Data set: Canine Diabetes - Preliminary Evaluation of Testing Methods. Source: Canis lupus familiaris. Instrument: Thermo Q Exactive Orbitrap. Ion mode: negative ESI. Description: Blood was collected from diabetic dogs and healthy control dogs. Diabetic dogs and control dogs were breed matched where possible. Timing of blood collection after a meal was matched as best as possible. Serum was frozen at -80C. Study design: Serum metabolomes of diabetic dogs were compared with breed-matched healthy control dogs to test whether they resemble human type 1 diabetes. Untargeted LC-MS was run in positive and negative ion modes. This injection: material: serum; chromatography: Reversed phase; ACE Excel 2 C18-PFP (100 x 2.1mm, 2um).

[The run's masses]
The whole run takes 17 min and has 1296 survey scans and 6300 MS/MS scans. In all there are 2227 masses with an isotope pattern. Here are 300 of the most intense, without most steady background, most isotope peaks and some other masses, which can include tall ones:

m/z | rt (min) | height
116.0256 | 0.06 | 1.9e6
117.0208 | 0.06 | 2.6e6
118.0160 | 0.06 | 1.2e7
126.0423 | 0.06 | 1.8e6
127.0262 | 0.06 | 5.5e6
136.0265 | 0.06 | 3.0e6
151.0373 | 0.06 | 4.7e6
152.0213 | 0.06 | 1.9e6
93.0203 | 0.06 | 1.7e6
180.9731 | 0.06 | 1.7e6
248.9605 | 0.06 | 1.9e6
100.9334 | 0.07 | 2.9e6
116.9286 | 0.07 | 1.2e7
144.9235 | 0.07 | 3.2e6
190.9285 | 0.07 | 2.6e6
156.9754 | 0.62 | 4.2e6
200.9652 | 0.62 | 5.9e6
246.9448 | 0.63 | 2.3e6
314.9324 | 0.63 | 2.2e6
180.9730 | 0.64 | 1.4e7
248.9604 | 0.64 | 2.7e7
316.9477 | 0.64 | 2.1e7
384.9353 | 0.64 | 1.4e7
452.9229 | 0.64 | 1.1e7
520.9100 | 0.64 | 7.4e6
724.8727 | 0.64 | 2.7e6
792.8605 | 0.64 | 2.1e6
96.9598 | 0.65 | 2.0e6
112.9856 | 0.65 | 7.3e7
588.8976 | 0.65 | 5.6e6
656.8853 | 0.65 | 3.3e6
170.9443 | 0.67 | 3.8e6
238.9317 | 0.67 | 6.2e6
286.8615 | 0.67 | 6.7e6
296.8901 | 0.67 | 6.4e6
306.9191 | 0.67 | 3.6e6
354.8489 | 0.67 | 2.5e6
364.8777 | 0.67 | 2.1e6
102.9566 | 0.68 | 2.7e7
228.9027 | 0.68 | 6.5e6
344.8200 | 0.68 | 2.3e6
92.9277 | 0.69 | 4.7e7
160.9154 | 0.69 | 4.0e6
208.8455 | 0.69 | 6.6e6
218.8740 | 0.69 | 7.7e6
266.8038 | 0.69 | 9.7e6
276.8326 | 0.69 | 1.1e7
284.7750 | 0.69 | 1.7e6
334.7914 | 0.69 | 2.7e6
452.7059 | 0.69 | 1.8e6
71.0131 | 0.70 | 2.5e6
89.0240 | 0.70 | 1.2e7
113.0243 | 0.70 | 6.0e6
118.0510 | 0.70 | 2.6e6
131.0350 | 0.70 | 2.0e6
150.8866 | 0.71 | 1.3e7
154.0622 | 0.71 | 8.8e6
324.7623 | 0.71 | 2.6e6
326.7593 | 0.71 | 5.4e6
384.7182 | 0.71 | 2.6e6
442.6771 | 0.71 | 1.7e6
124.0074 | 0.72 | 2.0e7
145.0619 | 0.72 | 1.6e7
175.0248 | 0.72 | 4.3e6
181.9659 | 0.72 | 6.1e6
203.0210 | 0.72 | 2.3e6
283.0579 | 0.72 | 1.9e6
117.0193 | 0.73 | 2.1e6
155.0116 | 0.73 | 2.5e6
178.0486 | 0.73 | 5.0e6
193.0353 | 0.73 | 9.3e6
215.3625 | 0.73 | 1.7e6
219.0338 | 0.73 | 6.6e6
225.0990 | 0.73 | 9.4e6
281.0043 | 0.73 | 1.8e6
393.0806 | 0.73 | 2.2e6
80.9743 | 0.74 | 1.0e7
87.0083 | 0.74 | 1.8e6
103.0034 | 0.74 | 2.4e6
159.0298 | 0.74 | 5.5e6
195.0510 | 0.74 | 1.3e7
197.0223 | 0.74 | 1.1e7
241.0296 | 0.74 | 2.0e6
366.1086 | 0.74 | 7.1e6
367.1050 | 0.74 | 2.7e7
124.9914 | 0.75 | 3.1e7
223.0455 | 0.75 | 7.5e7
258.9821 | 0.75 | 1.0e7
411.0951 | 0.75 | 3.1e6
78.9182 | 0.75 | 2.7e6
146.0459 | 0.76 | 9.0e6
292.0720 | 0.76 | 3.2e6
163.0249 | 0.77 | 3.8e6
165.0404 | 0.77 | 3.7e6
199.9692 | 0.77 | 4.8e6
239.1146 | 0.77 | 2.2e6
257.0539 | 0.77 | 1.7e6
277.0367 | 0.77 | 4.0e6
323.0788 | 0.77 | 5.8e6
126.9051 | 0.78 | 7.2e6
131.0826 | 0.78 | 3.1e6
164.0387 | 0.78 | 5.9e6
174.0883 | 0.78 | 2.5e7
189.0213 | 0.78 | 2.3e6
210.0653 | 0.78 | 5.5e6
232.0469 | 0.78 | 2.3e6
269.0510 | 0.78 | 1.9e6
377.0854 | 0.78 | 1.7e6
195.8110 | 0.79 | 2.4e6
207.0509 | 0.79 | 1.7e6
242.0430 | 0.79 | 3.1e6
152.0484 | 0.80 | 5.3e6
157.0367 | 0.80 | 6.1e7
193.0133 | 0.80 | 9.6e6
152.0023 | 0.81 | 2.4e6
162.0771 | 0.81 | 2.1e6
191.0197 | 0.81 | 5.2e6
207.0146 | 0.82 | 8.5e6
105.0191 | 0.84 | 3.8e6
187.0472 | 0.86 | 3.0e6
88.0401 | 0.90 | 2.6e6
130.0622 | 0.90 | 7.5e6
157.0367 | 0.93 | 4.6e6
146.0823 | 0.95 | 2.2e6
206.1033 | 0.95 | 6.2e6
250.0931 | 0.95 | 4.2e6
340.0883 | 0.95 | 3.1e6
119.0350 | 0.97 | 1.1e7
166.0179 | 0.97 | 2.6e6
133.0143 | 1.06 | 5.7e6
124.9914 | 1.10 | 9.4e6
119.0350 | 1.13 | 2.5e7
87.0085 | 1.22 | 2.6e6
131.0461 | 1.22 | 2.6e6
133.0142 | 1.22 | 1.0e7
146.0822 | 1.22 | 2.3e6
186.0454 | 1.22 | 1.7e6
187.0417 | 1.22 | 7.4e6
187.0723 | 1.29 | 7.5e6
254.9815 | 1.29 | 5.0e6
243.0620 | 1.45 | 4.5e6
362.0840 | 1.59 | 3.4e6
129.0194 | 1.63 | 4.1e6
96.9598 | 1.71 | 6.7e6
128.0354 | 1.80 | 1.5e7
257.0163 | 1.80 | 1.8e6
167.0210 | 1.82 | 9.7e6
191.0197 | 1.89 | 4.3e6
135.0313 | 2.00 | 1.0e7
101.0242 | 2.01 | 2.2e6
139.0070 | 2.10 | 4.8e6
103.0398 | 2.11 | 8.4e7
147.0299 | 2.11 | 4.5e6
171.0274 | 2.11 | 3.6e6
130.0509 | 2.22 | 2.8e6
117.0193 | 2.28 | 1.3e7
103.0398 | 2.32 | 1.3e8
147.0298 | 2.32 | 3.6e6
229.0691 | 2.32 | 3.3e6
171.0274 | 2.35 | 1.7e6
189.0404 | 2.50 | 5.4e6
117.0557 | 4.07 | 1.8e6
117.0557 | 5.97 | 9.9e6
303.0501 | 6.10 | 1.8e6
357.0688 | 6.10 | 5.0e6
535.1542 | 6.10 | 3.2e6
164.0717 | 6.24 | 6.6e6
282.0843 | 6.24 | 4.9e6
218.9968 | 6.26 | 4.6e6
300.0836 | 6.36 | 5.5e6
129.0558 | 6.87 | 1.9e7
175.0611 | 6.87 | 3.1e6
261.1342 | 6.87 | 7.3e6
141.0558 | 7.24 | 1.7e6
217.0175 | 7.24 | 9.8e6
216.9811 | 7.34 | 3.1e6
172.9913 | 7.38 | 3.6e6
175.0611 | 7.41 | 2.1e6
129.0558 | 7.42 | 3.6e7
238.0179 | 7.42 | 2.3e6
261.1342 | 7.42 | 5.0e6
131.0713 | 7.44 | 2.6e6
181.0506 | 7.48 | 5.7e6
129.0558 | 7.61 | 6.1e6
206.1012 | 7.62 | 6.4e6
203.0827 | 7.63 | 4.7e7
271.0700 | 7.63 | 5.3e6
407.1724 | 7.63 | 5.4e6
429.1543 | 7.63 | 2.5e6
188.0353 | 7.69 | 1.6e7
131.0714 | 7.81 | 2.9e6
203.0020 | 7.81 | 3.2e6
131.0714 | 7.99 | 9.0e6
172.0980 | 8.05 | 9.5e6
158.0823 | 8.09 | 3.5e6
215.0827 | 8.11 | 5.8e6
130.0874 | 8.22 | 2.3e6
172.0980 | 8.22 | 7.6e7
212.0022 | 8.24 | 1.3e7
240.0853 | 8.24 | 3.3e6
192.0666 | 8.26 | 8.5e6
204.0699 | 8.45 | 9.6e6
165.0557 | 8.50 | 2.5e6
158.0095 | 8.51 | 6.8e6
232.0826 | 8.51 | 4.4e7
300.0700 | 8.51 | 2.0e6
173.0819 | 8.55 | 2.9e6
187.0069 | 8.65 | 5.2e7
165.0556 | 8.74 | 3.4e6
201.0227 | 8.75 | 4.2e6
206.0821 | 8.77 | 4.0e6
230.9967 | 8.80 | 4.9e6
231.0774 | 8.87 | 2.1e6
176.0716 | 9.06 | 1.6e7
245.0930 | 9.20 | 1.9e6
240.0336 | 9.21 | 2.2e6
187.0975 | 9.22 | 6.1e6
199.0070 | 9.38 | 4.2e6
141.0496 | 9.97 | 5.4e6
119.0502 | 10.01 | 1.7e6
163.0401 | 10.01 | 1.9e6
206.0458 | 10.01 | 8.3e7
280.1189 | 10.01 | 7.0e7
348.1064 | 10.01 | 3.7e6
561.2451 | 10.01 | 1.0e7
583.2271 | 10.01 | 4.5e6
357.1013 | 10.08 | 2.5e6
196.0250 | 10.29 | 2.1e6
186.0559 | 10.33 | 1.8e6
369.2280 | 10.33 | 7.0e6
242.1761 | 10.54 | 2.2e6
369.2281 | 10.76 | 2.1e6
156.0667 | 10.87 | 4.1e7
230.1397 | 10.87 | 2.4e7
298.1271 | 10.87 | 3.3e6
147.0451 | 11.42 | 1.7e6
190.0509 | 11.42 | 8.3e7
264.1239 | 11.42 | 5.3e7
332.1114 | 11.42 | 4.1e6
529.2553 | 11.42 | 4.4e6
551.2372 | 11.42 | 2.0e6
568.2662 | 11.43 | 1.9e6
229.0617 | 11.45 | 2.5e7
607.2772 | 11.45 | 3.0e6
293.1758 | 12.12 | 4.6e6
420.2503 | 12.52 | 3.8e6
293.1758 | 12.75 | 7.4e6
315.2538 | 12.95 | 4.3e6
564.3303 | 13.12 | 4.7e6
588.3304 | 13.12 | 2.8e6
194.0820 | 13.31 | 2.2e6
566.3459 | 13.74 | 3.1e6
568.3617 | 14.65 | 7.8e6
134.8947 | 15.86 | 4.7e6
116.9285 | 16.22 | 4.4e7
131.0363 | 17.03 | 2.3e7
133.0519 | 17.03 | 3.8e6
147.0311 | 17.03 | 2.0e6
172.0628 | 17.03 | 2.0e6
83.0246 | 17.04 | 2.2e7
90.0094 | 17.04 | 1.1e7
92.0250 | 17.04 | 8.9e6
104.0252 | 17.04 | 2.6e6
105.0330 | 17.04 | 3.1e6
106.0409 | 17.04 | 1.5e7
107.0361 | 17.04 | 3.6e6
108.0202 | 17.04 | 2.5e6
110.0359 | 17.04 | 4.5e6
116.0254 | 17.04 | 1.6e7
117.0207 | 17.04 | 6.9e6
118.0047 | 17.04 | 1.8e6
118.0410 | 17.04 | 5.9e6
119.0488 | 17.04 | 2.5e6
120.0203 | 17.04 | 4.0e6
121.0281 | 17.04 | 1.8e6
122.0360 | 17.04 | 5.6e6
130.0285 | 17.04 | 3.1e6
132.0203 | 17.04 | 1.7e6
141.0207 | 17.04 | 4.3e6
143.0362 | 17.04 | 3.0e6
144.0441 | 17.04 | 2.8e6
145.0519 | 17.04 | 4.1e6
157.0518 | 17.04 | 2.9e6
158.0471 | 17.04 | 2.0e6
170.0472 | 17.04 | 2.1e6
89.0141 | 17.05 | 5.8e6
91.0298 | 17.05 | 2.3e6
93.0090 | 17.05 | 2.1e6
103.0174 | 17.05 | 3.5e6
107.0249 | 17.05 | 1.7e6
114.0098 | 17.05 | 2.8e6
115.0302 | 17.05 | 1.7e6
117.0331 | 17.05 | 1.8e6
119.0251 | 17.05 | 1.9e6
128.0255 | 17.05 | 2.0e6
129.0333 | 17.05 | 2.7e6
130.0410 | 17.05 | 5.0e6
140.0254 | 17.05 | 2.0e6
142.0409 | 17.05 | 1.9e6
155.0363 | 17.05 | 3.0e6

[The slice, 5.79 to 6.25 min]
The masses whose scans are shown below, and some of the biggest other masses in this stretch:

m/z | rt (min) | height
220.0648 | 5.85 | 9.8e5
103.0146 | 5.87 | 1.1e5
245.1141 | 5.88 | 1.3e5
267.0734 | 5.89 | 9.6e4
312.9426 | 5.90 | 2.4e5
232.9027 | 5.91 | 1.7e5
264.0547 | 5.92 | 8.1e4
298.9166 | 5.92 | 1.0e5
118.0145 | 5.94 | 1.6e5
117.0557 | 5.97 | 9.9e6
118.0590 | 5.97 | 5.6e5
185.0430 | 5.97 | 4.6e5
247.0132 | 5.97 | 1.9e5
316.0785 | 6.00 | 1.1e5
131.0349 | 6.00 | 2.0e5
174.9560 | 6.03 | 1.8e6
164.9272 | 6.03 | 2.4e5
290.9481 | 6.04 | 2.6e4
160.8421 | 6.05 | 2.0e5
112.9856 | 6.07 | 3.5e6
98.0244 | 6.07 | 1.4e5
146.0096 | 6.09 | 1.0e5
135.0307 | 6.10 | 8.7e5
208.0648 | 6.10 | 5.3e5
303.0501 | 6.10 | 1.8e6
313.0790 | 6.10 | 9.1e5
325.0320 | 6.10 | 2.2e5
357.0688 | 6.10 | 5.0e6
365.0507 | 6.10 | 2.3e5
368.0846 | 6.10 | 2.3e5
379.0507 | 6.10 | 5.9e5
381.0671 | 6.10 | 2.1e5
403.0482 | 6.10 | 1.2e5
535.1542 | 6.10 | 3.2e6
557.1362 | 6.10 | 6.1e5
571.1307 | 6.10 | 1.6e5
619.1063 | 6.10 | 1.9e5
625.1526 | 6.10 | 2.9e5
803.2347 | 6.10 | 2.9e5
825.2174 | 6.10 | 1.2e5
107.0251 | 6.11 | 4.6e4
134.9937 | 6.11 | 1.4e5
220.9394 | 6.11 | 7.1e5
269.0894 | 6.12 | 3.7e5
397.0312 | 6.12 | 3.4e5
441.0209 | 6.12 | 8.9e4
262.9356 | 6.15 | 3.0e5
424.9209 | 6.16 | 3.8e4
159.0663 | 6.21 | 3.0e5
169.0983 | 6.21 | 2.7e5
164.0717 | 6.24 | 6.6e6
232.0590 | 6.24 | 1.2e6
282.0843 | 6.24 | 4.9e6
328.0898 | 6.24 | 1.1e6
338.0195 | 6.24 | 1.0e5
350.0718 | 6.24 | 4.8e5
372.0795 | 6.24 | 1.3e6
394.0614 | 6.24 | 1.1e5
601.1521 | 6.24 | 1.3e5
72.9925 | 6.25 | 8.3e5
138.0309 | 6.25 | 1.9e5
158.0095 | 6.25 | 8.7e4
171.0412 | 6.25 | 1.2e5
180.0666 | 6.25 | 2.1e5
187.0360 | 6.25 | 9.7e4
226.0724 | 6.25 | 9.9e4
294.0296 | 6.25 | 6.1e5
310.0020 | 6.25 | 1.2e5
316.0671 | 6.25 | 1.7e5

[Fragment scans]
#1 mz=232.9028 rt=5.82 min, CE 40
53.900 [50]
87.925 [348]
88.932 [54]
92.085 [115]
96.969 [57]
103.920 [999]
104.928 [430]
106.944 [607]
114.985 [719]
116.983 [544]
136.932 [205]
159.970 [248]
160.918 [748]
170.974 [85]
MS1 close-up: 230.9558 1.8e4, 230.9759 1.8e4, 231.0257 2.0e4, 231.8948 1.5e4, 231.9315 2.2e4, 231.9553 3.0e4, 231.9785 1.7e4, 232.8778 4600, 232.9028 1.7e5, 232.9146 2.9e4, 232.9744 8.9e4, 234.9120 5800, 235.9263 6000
Reads as inorganic or metal-containing ion. Estimated probability 0.80.

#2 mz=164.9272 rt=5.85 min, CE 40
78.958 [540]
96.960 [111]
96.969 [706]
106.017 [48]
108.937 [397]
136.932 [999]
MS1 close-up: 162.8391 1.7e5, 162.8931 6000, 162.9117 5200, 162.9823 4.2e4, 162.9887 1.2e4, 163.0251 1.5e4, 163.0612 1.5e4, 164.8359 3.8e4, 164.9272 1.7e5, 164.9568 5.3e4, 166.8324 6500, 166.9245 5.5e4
Reads as inorganic or metal-containing ion. Estimated probability 0.80.

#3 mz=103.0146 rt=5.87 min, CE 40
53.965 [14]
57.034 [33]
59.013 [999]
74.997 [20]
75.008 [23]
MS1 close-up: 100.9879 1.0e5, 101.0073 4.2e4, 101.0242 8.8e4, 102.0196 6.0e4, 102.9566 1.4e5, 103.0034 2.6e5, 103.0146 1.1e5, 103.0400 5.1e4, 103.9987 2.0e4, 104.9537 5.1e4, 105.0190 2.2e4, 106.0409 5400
Best ion formula, uncertain: C2H3N2O3-. Another ion of the same compound would help confirm this. The spectrum may be mixed.

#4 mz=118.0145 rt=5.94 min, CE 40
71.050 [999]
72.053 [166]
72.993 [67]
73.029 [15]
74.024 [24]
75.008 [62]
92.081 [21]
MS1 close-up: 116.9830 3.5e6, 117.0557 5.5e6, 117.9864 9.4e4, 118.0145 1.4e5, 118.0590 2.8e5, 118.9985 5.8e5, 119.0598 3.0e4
Best ion formula, uncertain: C3H4NO4-. Some main peaks are unassigned, so the spectrum may be mixed. The spectrum may be mixed.

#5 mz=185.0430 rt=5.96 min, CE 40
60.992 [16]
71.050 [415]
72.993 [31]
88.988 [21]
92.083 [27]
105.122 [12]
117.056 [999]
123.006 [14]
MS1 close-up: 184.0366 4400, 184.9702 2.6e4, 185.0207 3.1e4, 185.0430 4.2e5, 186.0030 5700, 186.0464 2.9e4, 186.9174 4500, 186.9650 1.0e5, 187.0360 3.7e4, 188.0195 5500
Ion C6H10NaO5-, likely [M-H+HCOONa]- of C5H10O3; structure open. Another ion of the same compound would help confirm this. Estimated probability 0.81.
Peak assignments:
m/z 71.050 C4H7O-
m/z 117.056 C5H9O3- (loss of CHNaO2)

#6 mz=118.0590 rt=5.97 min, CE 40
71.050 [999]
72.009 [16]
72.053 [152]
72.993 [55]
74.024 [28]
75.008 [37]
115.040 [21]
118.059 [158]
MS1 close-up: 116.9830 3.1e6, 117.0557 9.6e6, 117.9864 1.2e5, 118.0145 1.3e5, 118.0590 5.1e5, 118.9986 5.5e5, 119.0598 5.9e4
Composition C5H9O3-; not identified further. What was isolated is the M+1 isotope of that ion. Estimated probability 0.98.

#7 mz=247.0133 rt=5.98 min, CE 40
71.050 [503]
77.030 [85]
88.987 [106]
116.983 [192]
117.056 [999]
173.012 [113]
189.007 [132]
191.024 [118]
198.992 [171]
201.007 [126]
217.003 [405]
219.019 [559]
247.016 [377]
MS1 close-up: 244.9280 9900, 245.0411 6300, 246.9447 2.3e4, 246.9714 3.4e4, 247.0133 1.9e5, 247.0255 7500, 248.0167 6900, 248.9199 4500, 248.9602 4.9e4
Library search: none. Formula: undetermined. Losses from the precursor: CO to 219.019, CH2O to 217.003, CH2O2 to 201.007, C2H2O3 to 173.012.

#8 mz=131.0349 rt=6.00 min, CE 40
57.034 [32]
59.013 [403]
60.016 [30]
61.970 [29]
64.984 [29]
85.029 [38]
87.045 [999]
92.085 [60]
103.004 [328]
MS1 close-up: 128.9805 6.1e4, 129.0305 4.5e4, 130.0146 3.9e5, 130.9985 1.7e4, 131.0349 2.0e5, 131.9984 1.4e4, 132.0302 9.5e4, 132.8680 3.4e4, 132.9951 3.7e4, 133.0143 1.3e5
Composition C5H7O4-; not identified further. Estimated probability 1.00.
Peak assignments:
m/z 59.013 C2H3O2- (loss of C3H4O2)
m/z 87.045 C4H7O2- (loss of CO2)
m/z 103.004 C3H3O4- (loss of C2H4)

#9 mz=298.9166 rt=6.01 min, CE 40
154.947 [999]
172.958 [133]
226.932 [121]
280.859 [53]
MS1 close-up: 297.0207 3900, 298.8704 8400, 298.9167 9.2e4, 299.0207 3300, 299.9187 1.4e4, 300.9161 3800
Reads as inorganic or metal-containing ion. Estimated probability 0.80.

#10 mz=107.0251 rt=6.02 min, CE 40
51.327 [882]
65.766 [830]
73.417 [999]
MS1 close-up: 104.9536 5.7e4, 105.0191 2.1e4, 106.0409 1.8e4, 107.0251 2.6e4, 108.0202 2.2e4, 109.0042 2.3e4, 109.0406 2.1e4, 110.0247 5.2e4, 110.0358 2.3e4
Composition C5H3N2O-; not identified further. A better scan would help confirm this. Some main peaks are unassigned, so the spectrum may be mixed.

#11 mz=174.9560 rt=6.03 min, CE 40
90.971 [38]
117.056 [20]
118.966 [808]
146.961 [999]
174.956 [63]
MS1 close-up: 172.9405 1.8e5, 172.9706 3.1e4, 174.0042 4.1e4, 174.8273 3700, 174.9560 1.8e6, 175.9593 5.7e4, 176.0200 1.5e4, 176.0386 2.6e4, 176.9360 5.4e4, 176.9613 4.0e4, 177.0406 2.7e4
Reads as calcium adduct ion (CaC3H3O6-). Estimated probability 0.89.

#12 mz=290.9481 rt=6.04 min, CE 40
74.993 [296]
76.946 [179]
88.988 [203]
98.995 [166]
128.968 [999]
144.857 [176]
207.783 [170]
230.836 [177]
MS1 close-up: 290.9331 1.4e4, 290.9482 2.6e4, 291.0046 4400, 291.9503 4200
Reads as inorganic or metal-containing ion. Estimated probability 0.80.

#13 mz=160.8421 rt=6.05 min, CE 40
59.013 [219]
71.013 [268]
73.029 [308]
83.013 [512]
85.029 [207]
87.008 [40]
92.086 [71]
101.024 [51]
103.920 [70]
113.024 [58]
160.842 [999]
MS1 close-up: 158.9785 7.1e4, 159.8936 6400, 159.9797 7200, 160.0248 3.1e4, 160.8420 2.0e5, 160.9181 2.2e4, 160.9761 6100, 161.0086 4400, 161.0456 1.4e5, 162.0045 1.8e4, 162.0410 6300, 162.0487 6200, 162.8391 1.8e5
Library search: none. Formula: undetermined.

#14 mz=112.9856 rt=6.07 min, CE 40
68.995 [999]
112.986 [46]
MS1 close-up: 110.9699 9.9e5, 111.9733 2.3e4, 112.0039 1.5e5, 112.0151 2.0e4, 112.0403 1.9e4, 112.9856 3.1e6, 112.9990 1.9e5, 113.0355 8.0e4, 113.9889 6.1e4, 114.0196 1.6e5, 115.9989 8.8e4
Likely Trifluoroacetic acid, O=C(O)C(F)(F)F (C2HF3O2, [M-H]-). Estimated probability 0.76. Class: Carboxylic acids and derivatives. A better scan would help confirm this.
Peak assignments:
m/z 68.995 CF3- (loss of CO2)
m/z 112.986 precursor
Structure candidates for C2HF3O2 [M-H]-, most likely first:
0.76 Trifluoroacetic acid, O=C(O)C(F)(F)F
0.24 other

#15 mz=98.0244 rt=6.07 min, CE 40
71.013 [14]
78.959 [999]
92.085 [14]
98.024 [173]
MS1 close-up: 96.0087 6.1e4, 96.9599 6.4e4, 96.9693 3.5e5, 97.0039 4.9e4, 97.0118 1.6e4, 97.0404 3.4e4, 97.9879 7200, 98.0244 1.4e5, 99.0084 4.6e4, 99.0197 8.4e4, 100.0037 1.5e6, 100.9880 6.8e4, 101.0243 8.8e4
Composition C4H4NO2-; not identified further. May be an in-source fragment. Some main peaks are unassigned, so the spectrum may be mixed.

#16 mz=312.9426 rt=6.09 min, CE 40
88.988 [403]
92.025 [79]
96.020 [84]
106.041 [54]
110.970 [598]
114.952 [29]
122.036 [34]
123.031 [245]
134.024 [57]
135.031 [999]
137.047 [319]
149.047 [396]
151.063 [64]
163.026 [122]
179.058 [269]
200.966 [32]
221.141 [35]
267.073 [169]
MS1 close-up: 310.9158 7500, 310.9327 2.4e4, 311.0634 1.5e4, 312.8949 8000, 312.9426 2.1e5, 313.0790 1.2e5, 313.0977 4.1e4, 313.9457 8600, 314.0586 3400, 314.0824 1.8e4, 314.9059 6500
Reads as inorganic or metal-containing ion. A better scan would help confirm this. Estimated probability 0.78.

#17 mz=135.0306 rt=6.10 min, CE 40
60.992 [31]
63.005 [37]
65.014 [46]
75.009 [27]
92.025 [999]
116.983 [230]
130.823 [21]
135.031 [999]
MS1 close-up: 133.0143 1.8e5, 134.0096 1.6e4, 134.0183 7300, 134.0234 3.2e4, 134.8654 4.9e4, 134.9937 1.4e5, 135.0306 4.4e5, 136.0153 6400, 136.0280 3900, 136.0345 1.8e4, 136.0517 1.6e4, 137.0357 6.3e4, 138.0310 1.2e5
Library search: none. Formula: undetermined. Losses from the precursor: HNCO to 92.025.

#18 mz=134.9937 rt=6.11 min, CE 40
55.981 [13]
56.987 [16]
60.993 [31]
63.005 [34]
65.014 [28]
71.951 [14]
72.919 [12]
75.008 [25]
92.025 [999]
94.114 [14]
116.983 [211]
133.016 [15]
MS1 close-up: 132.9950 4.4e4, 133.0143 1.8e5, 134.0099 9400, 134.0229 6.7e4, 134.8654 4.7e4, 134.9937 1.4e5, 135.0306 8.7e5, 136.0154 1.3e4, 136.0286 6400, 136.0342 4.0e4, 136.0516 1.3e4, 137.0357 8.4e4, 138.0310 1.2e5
Best ion formula, uncertain: C3H3O6-. Another ion of the same compound would help confirm this. The spectrum may be mixed.

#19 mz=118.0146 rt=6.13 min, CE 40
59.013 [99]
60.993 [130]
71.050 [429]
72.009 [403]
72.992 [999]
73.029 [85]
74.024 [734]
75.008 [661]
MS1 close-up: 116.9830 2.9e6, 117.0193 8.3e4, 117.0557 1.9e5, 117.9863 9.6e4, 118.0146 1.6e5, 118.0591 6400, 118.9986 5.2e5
Composition C3H4NO4-; not identified further. Estimated probability 1.00.
Peak assignments:
m/z 59.013 C2H3O2- (loss of CHNO2)
m/z 60.993 CHO3- (loss of C2H3NO)
m/z 72.009 C2H2NO2- (loss of CH2O2)
m/z 72.992 C2HO3- (loss of CH3NO)
m/z 74.024 C2H4NO2- (loss of CO2)
m/z 75.008 C2H3O3- (loss of HNCO)

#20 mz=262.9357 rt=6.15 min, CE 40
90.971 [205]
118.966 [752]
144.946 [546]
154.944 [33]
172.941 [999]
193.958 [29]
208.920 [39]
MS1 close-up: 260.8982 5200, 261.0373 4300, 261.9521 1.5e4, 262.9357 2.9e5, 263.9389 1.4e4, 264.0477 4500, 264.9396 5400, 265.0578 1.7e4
Reads as inorganic or metal-containing ion. Estimated probability 0.80.

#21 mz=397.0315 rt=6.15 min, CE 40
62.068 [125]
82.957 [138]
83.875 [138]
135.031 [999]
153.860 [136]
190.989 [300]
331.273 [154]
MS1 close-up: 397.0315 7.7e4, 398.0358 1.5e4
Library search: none. Candidate ion formulas, none certain: C10H15N4O9P2- 0.16.

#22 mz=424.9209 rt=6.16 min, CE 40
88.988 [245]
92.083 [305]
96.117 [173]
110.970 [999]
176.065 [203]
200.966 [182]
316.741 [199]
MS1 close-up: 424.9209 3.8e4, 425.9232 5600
Reads as inorganic or metal-containing ion. Estimated probability 0.80.

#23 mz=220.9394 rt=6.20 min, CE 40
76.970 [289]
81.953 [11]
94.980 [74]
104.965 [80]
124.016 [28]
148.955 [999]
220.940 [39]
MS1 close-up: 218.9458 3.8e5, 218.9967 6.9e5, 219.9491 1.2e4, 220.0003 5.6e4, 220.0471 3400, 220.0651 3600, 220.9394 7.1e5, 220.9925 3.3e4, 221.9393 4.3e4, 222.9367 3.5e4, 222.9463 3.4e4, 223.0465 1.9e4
Reads as inorganic or metal-containing ion. Estimated probability 0.80.

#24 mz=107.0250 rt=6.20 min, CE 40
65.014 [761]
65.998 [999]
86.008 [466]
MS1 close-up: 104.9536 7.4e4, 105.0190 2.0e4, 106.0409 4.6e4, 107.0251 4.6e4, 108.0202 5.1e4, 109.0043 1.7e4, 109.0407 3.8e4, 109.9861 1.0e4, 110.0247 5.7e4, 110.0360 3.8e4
Ion C5H3N2O-, likely [M-H]- of C5H4N2O; structure open. Estimated probability 0.95.
Peak assignments:
m/z 65.014 C3HN2- (loss of C2H2O)
m/z 65.998 C3NO- (loss of C2H3N)
Structure candidates for C5H4N2O [M-H]-, most likely first:
0.12 5-Methylisoxazole-3-carbonitrile, Cc1cc(C#N)no1
0.88 other

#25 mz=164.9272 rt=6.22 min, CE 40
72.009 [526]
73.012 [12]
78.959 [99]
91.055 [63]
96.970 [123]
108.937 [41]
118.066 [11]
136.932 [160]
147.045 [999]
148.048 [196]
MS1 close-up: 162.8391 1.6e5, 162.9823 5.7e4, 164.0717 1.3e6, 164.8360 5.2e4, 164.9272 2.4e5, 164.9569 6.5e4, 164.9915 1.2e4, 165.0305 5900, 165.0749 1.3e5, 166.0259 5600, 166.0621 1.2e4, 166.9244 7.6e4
Reads as inorganic or metal-containing ion. A better scan would help confirm this. Estimated probability 0.78. The spectrum may be mixed.

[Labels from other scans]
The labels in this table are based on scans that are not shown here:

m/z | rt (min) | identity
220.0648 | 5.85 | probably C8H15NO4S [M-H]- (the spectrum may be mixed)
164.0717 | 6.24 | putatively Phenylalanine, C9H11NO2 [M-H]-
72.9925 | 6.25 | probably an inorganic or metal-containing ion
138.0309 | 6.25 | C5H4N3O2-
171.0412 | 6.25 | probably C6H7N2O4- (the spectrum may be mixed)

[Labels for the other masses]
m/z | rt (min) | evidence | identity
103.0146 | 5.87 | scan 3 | tentatively C2H3N2O3- (the spectrum may be mixed)
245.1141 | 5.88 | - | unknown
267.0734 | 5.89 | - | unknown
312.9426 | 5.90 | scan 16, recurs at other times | probably an inorganic or metal-containing ion (perhaps background, or a peak's tail)
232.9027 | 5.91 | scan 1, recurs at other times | probably an inorganic or metal-containing ion (perhaps background, or a peak's tail)
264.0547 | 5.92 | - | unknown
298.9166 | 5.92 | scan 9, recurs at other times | probably an inorganic or metal-containing ion (perhaps background, or a peak's tail)
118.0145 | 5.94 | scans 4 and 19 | tentatively C3H4NO4- (the spectrum may be mixed)
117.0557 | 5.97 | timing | probably [M-H]- of the molecule that gives 185.0430 (C5H10O3)
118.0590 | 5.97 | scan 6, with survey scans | probably an isotope peak of 117.0557
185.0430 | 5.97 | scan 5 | probably C5H10O3 [M-H+HCOONa]-
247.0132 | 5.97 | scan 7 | unknown
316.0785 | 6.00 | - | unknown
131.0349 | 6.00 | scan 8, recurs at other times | C5H7O4- (perhaps background, or a peak's tail)
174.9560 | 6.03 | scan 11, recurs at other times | probably a calcium adduct ion (perhaps background, or a peak's tail)
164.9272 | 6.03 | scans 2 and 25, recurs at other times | probably an inorganic or metal-containing ion (perhaps background, or a peak's tail)
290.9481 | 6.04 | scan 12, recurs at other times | probably an inorganic or metal-containing ion (perhaps background, or a peak's tail)
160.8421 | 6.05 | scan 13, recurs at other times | unknown (perhaps background, or a peak's tail)
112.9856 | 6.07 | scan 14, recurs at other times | likely Trifluoroacetic acid, C2HF3O2 [M-H]-, usually a lab contaminant (perhaps background, or a peak's tail)
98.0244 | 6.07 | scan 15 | probably C4H4NO2- (the spectrum may be mixed)
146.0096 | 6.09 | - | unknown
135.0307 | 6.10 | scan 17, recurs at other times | unknown (perhaps background, or a peak's tail)
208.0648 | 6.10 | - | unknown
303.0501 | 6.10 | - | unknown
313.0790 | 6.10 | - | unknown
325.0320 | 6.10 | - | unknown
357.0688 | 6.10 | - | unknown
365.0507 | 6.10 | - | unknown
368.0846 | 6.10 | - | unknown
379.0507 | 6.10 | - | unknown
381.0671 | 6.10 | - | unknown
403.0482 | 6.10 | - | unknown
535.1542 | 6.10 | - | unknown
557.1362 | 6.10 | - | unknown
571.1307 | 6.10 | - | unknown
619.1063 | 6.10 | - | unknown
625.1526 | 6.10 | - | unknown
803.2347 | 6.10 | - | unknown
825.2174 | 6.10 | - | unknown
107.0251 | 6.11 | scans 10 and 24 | probably C5H4N2O [M-H]-
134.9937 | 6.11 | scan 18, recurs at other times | tentatively C3H3O6- (the spectrum may be mixed) (perhaps background, or a peak's tail)
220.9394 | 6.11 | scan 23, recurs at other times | probably an inorganic or metal-containing ion (perhaps background, or a peak's tail)
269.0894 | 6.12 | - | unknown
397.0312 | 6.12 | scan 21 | unknown
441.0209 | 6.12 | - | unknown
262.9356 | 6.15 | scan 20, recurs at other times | probably an inorganic or metal-containing ion (perhaps background, or a peak's tail)
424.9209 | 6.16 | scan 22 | probably an inorganic or metal-containing ion
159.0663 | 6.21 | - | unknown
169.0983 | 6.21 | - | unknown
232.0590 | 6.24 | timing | probably [M-H+HCOONa]- of the molecule that gives 164.0717 (putatively Phenylalanine)
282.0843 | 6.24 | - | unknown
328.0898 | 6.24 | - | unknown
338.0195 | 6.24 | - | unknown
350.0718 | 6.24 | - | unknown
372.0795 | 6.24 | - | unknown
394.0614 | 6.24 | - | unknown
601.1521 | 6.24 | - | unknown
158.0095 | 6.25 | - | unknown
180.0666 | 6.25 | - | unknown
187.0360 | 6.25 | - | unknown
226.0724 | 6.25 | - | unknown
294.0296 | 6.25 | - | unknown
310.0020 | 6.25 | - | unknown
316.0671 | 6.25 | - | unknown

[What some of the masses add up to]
- At 5.97 min, 2 masses probably come from one molecule, C5H10O3: 185.0430 [M-H+HCOONa]- and 117.0557 [M-H]-.
- At 6.24 min, 2 masses probably come from one molecule, putatively Phenylalanine (C9H11NO2): 164.0717 [M-H]- and 232.0590 [M-H+HCOONa]-.